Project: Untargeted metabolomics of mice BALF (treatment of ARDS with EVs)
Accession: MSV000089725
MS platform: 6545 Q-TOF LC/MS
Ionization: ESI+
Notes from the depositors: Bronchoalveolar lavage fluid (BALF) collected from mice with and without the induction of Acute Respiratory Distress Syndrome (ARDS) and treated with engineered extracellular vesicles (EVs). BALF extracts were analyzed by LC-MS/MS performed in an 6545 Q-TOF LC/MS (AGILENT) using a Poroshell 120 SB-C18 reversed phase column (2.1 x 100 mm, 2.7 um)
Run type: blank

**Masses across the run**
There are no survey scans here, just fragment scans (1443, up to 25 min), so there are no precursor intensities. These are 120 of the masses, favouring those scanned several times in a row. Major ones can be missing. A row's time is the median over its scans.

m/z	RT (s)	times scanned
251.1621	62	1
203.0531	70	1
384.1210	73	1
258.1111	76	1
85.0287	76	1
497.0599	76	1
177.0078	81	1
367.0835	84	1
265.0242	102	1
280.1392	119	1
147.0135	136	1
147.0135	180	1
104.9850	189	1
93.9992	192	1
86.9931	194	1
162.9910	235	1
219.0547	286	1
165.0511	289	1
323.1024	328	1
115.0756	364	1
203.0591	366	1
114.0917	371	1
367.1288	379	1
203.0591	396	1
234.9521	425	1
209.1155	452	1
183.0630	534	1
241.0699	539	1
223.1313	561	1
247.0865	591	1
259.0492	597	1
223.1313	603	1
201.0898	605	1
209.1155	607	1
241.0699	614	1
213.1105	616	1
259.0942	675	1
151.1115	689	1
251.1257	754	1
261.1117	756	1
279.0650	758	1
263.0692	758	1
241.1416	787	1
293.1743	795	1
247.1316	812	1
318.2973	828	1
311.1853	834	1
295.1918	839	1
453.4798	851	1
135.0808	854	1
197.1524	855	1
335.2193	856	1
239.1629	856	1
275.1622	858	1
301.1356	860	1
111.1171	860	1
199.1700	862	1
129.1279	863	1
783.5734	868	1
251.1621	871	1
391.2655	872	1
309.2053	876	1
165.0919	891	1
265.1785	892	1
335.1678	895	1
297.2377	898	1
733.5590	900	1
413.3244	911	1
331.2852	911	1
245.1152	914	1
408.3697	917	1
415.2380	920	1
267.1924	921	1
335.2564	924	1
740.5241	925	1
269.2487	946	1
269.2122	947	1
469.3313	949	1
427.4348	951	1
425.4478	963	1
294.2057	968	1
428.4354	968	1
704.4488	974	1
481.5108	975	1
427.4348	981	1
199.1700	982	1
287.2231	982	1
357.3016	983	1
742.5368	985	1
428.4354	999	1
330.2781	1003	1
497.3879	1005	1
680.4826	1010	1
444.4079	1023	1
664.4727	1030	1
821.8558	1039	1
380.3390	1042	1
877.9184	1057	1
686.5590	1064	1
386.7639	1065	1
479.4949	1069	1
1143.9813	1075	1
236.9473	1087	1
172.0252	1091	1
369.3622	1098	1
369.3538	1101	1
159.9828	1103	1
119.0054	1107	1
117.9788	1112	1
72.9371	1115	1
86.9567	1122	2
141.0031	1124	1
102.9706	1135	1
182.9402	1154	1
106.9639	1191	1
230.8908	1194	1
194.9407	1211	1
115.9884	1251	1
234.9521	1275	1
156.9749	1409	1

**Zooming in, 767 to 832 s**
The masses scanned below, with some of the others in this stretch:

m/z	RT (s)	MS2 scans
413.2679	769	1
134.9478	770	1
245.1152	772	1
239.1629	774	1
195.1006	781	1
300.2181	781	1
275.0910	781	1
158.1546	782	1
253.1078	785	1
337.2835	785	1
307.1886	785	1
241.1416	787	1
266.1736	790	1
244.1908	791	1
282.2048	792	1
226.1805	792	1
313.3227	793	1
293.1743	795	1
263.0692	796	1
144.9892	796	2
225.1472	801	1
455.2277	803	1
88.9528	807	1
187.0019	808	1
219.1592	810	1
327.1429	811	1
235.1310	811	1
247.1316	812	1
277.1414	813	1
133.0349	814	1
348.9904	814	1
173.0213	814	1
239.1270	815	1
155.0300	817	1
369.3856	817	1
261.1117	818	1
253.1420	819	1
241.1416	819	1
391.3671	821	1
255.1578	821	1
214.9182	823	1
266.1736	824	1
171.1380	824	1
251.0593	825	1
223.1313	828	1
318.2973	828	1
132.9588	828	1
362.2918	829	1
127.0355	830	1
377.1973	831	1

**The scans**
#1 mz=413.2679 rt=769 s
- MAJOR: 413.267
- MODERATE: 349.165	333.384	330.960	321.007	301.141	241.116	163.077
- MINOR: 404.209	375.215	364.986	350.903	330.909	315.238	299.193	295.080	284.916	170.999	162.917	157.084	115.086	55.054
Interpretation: Tentative composition C24H38NaO4+.

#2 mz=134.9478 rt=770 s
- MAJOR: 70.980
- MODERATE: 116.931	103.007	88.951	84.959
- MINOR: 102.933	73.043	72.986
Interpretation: Reads as inorganic or metal-containing ion.

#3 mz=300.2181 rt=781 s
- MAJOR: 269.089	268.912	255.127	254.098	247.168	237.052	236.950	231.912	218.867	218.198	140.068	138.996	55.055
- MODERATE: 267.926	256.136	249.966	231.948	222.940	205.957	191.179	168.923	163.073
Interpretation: Tentative composition C16H30NO4+. Much of the strong signal is not assigned to this ion.

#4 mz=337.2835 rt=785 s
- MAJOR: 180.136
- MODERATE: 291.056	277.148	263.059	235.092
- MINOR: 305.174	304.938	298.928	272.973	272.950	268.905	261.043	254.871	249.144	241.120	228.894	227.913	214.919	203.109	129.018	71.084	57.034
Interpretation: No formula scored well. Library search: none.

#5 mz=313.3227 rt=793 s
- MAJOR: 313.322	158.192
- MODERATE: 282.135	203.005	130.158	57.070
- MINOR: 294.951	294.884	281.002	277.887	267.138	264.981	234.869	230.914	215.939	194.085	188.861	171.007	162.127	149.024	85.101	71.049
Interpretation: Ion C19H41N2O+, likely [M+H]+ of C19H40N2O; structure open.
Candidates for C19H40N2O [M+H]+, with the chance of each:
  1-decyl-3-octylurea, CCCCCCCCCCNC(=O)NCCCCCCCC: 10%
  not listed: 90%
Peak assignments:
  m/z 313.322 C19H41N2O+ (precursor)
  m/z 158.192 C10H24N+
  m/z 130.158 C8H20N+
  m/z 85.101 C6H13+
  m/z 71.049 C4H7O+
  m/z 57.070 C4H9+

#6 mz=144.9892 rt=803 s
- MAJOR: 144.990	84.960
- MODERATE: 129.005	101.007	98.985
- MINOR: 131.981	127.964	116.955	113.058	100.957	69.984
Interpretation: Reads as inorganic or metal-containing ion.

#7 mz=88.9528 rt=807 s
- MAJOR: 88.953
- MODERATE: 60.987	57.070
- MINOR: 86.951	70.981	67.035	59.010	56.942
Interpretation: Reads as inorganic or metal-containing ion.

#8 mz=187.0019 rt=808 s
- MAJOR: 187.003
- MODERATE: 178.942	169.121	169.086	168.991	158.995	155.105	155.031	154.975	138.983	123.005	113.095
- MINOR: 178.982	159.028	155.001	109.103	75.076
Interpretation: Neutral losses: H2O to 168.991, CH4O to 154.975. No formula scored well. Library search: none.

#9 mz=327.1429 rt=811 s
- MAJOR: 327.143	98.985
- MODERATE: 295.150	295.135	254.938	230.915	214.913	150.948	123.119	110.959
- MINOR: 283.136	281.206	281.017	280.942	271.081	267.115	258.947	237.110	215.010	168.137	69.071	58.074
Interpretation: Ion formula C14H24NaO7+; adduct and structure open. Another ion of the same compound would help confirm this.

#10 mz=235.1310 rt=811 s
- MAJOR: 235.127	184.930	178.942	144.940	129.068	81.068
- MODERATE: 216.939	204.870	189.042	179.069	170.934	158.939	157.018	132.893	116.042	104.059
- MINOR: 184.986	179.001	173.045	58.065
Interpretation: Neutral losses: C4H8 to 179.069. No formula scored well. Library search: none.

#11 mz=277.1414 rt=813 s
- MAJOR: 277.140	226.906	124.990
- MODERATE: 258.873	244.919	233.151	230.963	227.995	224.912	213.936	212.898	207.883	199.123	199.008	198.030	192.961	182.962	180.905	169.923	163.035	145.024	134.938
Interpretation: Neutral losses: CO2 to 233.151. No formula scored well. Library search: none.

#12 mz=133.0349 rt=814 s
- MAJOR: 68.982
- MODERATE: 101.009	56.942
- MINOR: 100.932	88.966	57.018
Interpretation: Reads as magnesium adduct ion (MgC3H9O4+).

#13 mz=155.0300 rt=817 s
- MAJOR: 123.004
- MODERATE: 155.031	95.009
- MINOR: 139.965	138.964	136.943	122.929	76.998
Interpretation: Neutral losses: CH4O to 123.004, C2H4O2 to 95.009. No formula scored well. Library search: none.

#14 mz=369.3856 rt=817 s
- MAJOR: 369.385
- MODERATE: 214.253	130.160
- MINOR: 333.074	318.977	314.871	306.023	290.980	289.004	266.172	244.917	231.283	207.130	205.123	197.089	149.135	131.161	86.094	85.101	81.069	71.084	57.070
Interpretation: Ion C23H49N2O+, likely [M+H]+ of C23H48N2O; structure open.
Candidates for C23H48N2O [M+H]+, with the chance of each:
  Stearamidopropyl dimethylamine, CCCCCCCCCCCCCCCCCC(=O)NCCCN(C)C: 7%
  1-octyl-3-tetradecylurea, CCCCCCCCCCCCCCNC(=O)NCCCCCCCC: 6%
  not listed: 87%
Peak assignments:
  m/z 369.385 C23H49N2O+ (precursor)
  m/z 214.253 C14H32N+
  m/z 130.160 C8H20N+
  m/z 85.101 C6H13+
  m/z 81.069 C6H9+
  m/z 57.070 C4H9+

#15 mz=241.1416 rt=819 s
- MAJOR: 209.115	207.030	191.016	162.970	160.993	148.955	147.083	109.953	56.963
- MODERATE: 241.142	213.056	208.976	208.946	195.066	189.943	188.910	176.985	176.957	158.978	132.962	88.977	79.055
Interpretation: Neutral losses: CH4O to 209.115. No formula scored well. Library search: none.

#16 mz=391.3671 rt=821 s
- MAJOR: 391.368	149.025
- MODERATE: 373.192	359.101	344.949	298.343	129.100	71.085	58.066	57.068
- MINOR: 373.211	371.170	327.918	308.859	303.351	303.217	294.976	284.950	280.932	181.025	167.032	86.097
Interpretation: Tentative composition C23H48N2NaO+. Another ion of the same compound would help confirm this.

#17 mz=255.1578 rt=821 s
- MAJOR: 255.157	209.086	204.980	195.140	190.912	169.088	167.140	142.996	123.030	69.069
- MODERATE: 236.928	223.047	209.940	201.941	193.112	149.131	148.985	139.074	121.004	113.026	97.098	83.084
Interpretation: Tentative composition C12H24NaO4+. Much of the strong signal is not assigned to this ion.

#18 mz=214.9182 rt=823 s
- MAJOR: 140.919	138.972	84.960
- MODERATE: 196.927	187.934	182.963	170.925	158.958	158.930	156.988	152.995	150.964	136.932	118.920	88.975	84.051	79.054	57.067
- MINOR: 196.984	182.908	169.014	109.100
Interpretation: Reads as inorganic or metal-containing ion. A better scan would help confirm this.

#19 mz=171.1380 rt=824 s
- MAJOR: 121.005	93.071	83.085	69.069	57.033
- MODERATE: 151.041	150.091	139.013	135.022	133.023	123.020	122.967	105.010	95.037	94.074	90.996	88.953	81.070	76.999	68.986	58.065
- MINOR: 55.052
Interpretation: Ion C10H19O2+, likely [M+H]+ of C10H18O2; structure open. Much of the strong signal is not assigned to this ion.

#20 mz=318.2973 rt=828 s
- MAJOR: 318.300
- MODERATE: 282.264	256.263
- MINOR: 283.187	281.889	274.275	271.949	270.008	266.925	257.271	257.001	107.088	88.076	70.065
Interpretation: No formula scored well. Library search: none.

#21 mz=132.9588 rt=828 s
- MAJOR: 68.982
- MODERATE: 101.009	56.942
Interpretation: Reads as inorganic or metal-containing ion.

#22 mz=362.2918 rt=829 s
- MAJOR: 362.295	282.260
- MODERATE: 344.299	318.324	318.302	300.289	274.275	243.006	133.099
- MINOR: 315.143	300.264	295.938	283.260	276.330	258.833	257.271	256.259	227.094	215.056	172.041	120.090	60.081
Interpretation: Neutral losses: CO2 to 318.302. No formula scored well. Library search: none.

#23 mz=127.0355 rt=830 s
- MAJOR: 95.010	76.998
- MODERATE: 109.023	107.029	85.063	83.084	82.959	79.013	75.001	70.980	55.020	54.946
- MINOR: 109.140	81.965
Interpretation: Reads as magnesium adduct ion (MgC3H7N2O2+).

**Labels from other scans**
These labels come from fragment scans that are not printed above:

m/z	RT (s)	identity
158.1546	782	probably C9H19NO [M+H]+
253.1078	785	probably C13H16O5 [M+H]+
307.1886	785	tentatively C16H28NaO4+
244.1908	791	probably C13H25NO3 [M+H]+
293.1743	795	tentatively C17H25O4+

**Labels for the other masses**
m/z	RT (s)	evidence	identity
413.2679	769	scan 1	tentatively C24H38NaO4+
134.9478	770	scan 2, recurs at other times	probably an inorganic or metal-containing ion (perhaps background, or a peak's tail)
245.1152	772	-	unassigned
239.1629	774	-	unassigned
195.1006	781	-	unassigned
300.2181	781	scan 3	tentatively C16H30NO4+ (the spectrum may be mixed)
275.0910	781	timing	probably [M+Na]+ of the molecule that gives 253.1078 (C13H16O5)
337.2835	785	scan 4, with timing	probably [2M+Na]+ of the molecule that gives 158.1546 (C9H19NO)
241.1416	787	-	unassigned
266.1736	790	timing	probably [M+Na]+ of the molecule that gives 244.1908 (C13H25NO3)
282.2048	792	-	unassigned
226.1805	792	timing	probably [M+H-H2O]+ of the molecule that gives 244.1908 (C13H25NO3)
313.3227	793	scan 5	probably C19H40N2O [M+H]+
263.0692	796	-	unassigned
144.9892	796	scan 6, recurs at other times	probably an inorganic or metal-containing ion (perhaps background, or a peak's tail)
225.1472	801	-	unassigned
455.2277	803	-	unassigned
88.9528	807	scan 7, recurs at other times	probably an inorganic or metal-containing ion (perhaps background, or a peak's tail)
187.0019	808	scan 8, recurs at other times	unassigned (perhaps background, or a peak's tail)
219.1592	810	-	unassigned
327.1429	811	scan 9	probably C14H24NaO7+
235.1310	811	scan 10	unassigned
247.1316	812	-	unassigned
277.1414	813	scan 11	unassigned
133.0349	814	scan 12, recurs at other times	probably a magnesium adduct ion (perhaps background, or a peak's tail)
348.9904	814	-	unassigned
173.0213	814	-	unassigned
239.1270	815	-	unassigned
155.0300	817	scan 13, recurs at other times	unassigned (perhaps background, or a peak's tail)
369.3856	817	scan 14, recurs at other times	probably C23H48N2O [M+H]+ (perhaps background, or a peak's tail)
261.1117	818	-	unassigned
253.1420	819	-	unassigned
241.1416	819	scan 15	unassigned
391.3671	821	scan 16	tentatively C23H48N2NaO+
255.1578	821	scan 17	tentatively C12H24NaO4+ (the spectrum may be mixed)
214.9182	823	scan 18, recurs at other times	probably an inorganic or metal-containing ion (perhaps background, or a peak's tail)
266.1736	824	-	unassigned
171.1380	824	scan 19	probably C10H18O2 [M+H]+ (the spectrum may be mixed)
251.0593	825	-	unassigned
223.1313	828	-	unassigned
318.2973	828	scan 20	unassigned
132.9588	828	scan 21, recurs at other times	probably an inorganic or metal-containing ion (perhaps background, or a peak's tail)
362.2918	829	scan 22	unassigned
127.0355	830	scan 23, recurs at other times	probably a magnesium adduct ion (perhaps background, or a peak's tail)
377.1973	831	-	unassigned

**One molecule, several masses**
- At 782 s, 2 masses probably come from one molecule, C9H19NO: 158.1546 [M+H]+ and 337.2835 [2M+Na]+.
- At 785 s, 2 masses probably come from one molecule, C13H16O5: 253.1078 [M+H]+ and 275.0910 [M+Na]+.
- At 791 s, 3 masses probably come from one molecule, C13H25NO3: 244.1908 [M+H]+, 266.1736 [M+Na]+ and 226.1805 [M+H-H2O]+.